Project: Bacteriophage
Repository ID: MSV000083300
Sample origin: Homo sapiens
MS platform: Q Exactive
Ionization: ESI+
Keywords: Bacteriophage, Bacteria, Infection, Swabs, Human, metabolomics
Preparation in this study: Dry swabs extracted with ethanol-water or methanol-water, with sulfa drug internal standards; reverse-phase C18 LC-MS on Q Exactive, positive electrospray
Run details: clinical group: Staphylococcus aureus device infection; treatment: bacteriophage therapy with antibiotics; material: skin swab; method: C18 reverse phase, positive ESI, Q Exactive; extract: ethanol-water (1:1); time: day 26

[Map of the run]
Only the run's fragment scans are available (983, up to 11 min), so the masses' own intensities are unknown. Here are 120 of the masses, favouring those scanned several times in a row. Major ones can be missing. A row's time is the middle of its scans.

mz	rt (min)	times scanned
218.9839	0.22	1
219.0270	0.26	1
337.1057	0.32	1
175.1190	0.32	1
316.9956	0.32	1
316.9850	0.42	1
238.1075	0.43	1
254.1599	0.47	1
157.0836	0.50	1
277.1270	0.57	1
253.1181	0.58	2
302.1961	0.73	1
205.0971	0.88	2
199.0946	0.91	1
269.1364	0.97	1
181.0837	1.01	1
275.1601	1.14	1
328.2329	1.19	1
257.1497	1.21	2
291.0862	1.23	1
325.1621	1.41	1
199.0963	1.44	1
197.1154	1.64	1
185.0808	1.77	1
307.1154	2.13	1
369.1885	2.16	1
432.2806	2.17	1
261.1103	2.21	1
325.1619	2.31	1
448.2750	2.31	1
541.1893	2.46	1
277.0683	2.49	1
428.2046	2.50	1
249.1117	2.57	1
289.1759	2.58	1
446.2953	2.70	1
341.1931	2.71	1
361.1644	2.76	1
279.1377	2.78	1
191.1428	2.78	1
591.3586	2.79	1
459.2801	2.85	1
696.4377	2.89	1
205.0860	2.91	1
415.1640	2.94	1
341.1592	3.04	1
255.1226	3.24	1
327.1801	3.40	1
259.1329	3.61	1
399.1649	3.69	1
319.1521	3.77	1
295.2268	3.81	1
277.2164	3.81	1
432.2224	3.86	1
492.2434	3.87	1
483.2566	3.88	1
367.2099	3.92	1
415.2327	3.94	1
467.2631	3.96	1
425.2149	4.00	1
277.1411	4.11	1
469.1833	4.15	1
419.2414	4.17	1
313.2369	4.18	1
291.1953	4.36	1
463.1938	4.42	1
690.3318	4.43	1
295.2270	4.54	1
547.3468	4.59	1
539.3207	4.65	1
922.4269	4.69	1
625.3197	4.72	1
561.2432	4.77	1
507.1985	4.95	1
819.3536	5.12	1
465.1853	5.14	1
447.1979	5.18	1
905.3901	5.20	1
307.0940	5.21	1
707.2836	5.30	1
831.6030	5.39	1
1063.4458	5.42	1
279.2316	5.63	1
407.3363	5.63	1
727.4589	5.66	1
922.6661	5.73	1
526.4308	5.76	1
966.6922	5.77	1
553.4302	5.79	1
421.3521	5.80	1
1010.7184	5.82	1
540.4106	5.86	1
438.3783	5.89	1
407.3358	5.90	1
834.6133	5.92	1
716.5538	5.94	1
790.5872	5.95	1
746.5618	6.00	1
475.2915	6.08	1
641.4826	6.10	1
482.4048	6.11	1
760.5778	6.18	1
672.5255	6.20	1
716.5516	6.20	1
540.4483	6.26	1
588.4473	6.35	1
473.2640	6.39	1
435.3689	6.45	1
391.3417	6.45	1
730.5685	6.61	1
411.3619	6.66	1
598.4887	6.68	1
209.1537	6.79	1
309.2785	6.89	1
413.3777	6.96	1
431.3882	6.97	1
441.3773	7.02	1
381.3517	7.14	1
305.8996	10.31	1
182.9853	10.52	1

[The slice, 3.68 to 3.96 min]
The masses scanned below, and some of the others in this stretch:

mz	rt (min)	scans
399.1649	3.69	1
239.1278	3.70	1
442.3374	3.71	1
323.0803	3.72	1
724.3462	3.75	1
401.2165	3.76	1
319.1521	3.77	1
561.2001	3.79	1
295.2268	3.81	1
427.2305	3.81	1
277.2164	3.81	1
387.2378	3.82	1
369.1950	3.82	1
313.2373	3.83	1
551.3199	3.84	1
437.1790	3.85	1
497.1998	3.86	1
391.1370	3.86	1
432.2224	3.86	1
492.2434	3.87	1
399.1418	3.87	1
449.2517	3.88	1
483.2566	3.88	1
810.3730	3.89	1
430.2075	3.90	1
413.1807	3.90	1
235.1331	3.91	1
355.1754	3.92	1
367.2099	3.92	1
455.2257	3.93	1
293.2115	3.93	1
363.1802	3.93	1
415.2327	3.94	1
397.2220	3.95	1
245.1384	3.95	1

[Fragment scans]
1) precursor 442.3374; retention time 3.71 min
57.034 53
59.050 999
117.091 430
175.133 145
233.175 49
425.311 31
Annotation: [M+NH4]+ of C21H44O8, probably PPG (7), CC(O)COC(C)COC(C)COC(C)COC(C)COC(C)COC(C)CO. (p = 0.86). Likely class: Organooxygen compounds.
Fragment ions: 57.034 C3H5O+; 59.050 C3H7O+; 117.091 C6H13O2+; 175.133 C9H19O3+; 233.175 C12H25O4+
Ranked candidates for C21H44O8 [M+NH4]+: PPG (7), CC(O)COC(C)COC(C)COC(C)COC(C)COC(C)COC(C)CO: 0.86; CC(O)COCC(C)OCC(C)OCC(C)OCC(C)OCC(C)OCC(C)O: 0.03; something else: 0.11

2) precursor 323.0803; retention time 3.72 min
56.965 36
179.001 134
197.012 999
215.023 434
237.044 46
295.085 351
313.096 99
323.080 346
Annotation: Reads as metal adduct ion. (p = 0.71)

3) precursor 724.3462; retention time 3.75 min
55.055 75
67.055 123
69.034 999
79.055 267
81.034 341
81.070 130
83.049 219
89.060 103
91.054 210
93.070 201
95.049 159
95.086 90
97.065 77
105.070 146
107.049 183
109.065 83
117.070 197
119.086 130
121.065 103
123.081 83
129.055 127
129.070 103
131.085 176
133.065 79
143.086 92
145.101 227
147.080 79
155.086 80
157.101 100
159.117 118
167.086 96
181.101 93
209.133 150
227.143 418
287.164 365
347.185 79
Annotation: Low-mass fragments fit 159.117 C12H15+, 157.101 C12H13+, 155.086 C12H11+, 145.101 C11H13+, 143.086 C11H11+, 131.085 C10H11+, 129.070 C10H9+, 129.055 C6H9O3+, 123.081 C8H11O+, 121.065 C8H9O+, 119.086 C9H11+, 117.070 C9H9+, 109.065 C7H9O+, 107.049 C7H7O+, 105.070 C8H9+, 97.065 C6H9O+, 95.086 C7H11+, 95.049 C6H7O+, 93.070 C7H9+, 91.054 C7H7+, 89.060 C4H9O2+, 83.049 C5H7O+, 81.070 C6H9+, 81.034 C5H5O+, 79.055 C6H7+, 69.034 C4H5O+, 67.055 C5H7+. Tentative formulas, best first: C36H55NO12P+, score 0.11.

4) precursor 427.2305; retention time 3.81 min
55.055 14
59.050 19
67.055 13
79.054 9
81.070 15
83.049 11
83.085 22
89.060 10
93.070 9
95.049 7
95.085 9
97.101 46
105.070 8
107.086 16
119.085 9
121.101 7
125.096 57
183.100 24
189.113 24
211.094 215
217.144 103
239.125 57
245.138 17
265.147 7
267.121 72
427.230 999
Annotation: Tentative composition C20H36NaO8+.
Fragment ions: 55.055 C4H7+; 59.050 C3H7O+; 67.055 C5H7+; 79.054 C6H7+; 81.070 C6H9+; 83.049 C5H7O+; 83.085 C6H11+; 89.060 C4H9O2+; 93.070 C7H9+; 95.085 C7H11+; 97.101 C7H13+; 107.086 C8H11+; 119.085 C9H11+; 125.096 C8H13O+; 183.100 C8H16NaO3+; 189.113 C9H17O4+; 211.094 C9H16NaO4+; 217.144 C11H21O4+; 239.125 C11H20NaO4+; 245.138 C12H21O5+; 267.121 C12H20NaO5+; 427.230 precursor

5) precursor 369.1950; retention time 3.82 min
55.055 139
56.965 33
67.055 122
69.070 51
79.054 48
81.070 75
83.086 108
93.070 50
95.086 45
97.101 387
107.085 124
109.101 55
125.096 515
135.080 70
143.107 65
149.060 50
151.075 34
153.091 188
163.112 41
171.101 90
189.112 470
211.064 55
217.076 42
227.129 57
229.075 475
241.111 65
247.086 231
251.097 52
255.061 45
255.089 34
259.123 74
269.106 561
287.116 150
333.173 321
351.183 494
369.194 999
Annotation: Mass differences fit 2 H2O to 333.173. Low-mass fragments fit 171.101 C9H15O3+, 163.112 C11H15O+, 153.091 C9H13O2+, 143.107 C8H15O2+, 135.080 C9H11O+, 125.096 C8H13O+, 109.101 C8H13+, 107.085 C8H11+, 97.101 C7H13+, 95.086 C7H11+, 93.070 C7H9+, 83.086 C6H11+, 81.070 C6H9+, 79.054 C6H7+, 69.070 C5H9+, 67.055 C5H7+, 55.055 C4H7+.

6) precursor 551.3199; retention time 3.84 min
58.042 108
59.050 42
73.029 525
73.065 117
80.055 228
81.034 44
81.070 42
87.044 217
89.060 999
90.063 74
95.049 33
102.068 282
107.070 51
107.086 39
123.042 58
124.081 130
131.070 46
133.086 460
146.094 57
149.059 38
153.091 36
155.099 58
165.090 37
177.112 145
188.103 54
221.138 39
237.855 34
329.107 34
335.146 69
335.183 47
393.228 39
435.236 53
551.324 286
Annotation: Low-mass fragments fit 133.086 C6H13O3+, 107.070 C4H11O3+, 89.060 C4H9O2+, 87.044 C4H7O2+, 73.065 C4H9O+, 73.029 C3H5O2+.

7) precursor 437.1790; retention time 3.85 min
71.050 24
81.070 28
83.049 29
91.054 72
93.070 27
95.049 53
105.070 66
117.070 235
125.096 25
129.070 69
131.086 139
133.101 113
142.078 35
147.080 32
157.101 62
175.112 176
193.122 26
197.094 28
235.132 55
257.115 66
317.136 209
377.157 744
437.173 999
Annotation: Mass differences fit C2H4O2 to 377.157. Low-mass fragments fit 157.101 C12H13+, 133.101 C10H13+, 131.086 C10H11+, 129.070 C10H9+, 117.070 C9H9+, 105.070 C8H9+, 95.049 C6H7O+, 91.054 C7H7+. Tentative formulas, best first: C20H30NaO9+, score 0.18.

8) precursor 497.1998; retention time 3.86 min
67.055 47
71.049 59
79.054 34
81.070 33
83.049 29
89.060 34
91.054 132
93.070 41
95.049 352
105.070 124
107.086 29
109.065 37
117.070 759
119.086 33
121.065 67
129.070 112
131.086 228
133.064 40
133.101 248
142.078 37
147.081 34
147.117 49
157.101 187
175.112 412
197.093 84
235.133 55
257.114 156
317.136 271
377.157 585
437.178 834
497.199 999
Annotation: Ion C22H34NaO11+, likely [M+Na]+ of C22H34O11; structure open. (p = 0.81).
Fragment ions: 67.055 C5H7+; 71.049 C4H7O+; 79.054 C6H7+; 89.060 C4H9O2+; 91.054 C7H7+; 93.070 C7H9+; 95.049 C6H7O+; 105.070 C8H9+; 109.065 C7H9O+; 117.070 C9H9+; 121.065 C8H9O+; 129.070 C10H9+; 131.086 C10H11+; 133.064 C9H9O+; 133.101 C10H13+; 147.081 C10H11O+; 147.117 C11H15+; 157.101 C12H13+; 175.112 C12H15O+; 197.093 C12H14NaO+; 235.133 C14H19O3+; 257.114 C14H18NaO3+; 317.136 C16H22NaO5+; 377.157 C18H26NaO7+; 437.178 C20H30NaO9+ (loss of C2H4O2); 497.199 precursor

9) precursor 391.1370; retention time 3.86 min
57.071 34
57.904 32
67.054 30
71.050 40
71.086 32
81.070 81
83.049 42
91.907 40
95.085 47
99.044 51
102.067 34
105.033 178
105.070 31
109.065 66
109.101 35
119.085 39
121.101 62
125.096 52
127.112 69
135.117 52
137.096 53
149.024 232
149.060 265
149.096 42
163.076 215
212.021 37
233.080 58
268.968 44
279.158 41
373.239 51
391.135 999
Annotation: Tentative composition C18H24NaO8+. This scan alone may not settle the call. (p = 0.79).
Fragment ions: 57.071 C4H9+; 67.054 C5H7+; 71.050 C4H7O+; 71.086 C5H11+; 81.070 C6H9+; 83.049 C5H7O+; 95.085 C7H11+; 99.044 C5H7O2+; 105.033 C7H5O+; 105.070 C8H9+; 109.065 C7H9O+; 109.101 C8H13+; 119.085 C9H11+; 121.101 C9H13+; 125.096 C8H13O+; 127.112 C8H15O+; 135.117 C10H15+; 137.096 C9H13O+; 149.024 C8H5O3+; 149.060 C9H9O2+; 149.096 C10H13O+; 163.076 C10H11O2+; 233.080 C13H13O4+; 391.135 precursor

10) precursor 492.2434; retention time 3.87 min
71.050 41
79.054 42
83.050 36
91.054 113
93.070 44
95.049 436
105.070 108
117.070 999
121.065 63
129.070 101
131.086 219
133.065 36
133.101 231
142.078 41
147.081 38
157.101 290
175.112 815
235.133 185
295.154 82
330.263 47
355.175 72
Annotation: Elutes with scan 8, and together they fit one molecule, C22H34O11, as [M+Na]+ there and [M+NH4]+ here. The ion is then C22H38NO11+.
Fragment ions: 71.050 C4H7O+; 79.054 C6H7+; 91.054 C7H7+; 93.070 C7H9+; 95.049 C6H7O+; 105.070 C8H9+; 117.070 C9H9+; 121.065 C8H9O+; 129.070 C10H9+; 131.086 C10H11+; 133.101 C10H13+; 157.101 C12H13+; 175.112 C12H15O+; 235.133 C14H19O3+; 295.154 C16H23O5+; 330.263 C18H36NO4+; 355.175 C18H27O7+

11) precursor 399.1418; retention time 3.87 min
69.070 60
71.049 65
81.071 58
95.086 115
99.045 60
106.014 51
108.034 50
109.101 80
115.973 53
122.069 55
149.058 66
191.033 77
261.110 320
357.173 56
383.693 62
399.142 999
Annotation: Tentative composition C20H24NaO7+. (p = 0.76).
Fragment ions: 69.070 C5H9+; 71.049 C4H7O+; 81.071 C6H9+; 95.086 C7H11+; 99.045 C5H7O2+; 109.101 C8H13+; 115.973 C3O5+•; 149.058 C7H10NaO2+; 191.033 C10H7O4+; 261.110 C13H18NaO4+; 399.142 precursor
Ranked candidates for C20H24O7 [M+Na]+: Tripdiolide, CC(C)C12OC1C1OC13C1(C)CC(O)C4=C(COC4=O)C1CC1OC13C2O: 0.18; something else: 0.82

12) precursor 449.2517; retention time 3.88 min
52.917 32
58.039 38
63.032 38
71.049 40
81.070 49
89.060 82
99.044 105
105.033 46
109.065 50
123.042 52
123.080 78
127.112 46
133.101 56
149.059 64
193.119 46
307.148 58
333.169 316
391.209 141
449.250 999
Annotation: Ion C23H38NaO7+, likely [M+Na]+ of C23H38O7; structure open. This scan alone may not settle the call. (p = 0.82).
Fragment ions: 71.049 C4H7O+; 81.070 C6H9+; 89.060 C4H9O2+; 99.044 C5H7O2+; 105.033 C7H5O+; 109.065 C7H9O+; 123.042 C5H8NaO2+; 123.080 C8H11O+; 127.112 C8H15O+; 133.101 C10H13+; 391.209 C20H32NaO6+ (loss of C3H6O); 449.250 precursor

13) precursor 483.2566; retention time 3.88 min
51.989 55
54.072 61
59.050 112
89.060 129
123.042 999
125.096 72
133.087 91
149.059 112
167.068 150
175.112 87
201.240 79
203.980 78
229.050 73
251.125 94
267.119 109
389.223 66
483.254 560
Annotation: Tentative composition C23H40NaO9+. This ion alone may not settle the call. (p = 0.66).
Fragment ions: 59.050 C3H7O+; 89.060 C4H9O2+; 123.042 C5H8NaO2+; 125.096 C8H13O+; 133.087 C6H13O3+; 149.059 C9H9O2+; 167.068 C7H12NaO3+; 175.112 C12H15O+; 229.050 C13H9O4+; 251.125 C12H20NaO4+; 483.254 precursor

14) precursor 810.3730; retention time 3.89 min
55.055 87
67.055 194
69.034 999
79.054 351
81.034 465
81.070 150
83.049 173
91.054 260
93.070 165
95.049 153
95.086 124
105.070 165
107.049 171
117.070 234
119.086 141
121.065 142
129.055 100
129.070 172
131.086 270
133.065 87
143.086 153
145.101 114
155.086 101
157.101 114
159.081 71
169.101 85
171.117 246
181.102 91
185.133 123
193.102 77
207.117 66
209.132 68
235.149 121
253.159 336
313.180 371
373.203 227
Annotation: Low-mass fragments fit 171.117 C13H15+, 169.101 C13H13+, 157.101 C12H13+, 155.086 C12H11+, 145.101 C11H13+, 143.086 C11H11+, 131.086 C10H11+, 129.070 C10H9+, 129.055 C6H9O3+, 121.065 C8H9O+, 119.086 C9H11+, 117.070 C9H9+, 107.049 C7H7O+, 105.070 C8H9+, 95.086 C7H11+, 95.049 C6H7O+, 93.070 C7H9+, 91.054 C7H7+, 83.049 C5H7O+, 81.070 C6H9+, 81.034 C5H5O+, 79.054 C6H7+, 69.034 C4H5O+, 67.055 C5H7+.

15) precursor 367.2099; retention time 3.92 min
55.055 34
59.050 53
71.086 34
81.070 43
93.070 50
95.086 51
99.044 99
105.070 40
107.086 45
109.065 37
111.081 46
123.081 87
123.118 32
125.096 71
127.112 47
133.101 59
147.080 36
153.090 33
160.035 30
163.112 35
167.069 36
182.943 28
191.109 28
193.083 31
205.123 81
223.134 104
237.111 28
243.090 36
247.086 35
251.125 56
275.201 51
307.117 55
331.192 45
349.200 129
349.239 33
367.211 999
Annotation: Mass differences fit H2O to 349.200. Low-mass fragments fit 163.112 C11H15O+, 133.101 C10H13+, 125.096 C8H13O+, 123.081 C8H11O+, 111.081 C7H11O+, 109.065 C7H9O+, 107.086 C8H11+, 105.070 C8H9+, 99.044 C5H7O2+, 95.086 C7H11+, 93.070 C7H9+, 81.070 C6H9+, 71.086 C5H11+, 59.050 C3H7O+.

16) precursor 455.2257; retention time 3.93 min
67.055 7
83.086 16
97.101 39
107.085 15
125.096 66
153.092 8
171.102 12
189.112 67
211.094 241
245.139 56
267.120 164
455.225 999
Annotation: Tentative composition C21H36NaO9+.
Fragment ions: 83.086 C6H11+; 97.101 C7H13+; 107.085 C8H11+; 125.096 C8H13O+; 171.102 C9H15O3+; 189.112 C9H17O4+; 211.094 C9H16NaO4+; 245.139 C12H21O5+; 267.120 C12H20NaO5+; 455.225 precursor

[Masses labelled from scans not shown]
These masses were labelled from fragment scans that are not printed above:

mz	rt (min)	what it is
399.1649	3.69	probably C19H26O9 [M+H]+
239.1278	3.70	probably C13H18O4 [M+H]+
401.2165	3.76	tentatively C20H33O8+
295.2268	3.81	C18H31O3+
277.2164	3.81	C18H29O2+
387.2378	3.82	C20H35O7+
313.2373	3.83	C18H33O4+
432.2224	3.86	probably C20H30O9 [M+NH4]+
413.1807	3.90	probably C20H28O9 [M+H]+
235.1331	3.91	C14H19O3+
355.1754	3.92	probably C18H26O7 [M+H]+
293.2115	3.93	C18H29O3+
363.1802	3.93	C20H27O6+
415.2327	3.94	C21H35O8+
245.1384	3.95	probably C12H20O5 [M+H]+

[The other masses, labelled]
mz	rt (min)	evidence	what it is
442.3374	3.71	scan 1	likely PPG (7), C21H44O8 [M+NH4]+, usually a lab contaminant
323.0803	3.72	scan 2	probably a metal adduct ion
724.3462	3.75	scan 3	unassigned
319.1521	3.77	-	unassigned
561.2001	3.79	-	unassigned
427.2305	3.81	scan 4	tentatively C20H36NaO8+
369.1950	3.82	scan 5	unassigned
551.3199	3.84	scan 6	unassigned
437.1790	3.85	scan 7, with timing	probably [M+Na]+ of the molecule that gives 432.2224 (C20H30O9)
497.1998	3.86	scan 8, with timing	probably [M+Na]+ of the molecule that gives 492.2434 (C22H34O11)
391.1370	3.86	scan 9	tentatively C18H24NaO8+
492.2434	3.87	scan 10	probably C22H34O11 [M+NH4]+
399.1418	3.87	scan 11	tentatively C20H24NaO7+
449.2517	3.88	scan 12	probably C23H38O7 [M+Na]+
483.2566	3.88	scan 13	tentatively C23H40NaO9+
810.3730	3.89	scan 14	unassigned
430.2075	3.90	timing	probably [M+NH4]+ of the molecule that gives 413.1807 (C20H28O9)
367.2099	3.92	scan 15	unassigned
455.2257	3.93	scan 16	tentatively C21H36NaO9+
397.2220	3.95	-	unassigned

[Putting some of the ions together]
- At 3.86 min, 2 masses probably come from one molecule, C20H30O9: 432.2224 [M+NH4]+ and 437.1790 [M+Na]+.
- At 3.87 min, 2 masses probably come from one molecule, C22H34O11: 492.2434 [M+NH4]+ and 497.1998 [M+Na]+.
- At 3.90 min, 2 masses probably come from one molecule, C20H28O9: 413.1807 [M+H]+ and 430.2075 [M+NH4]+.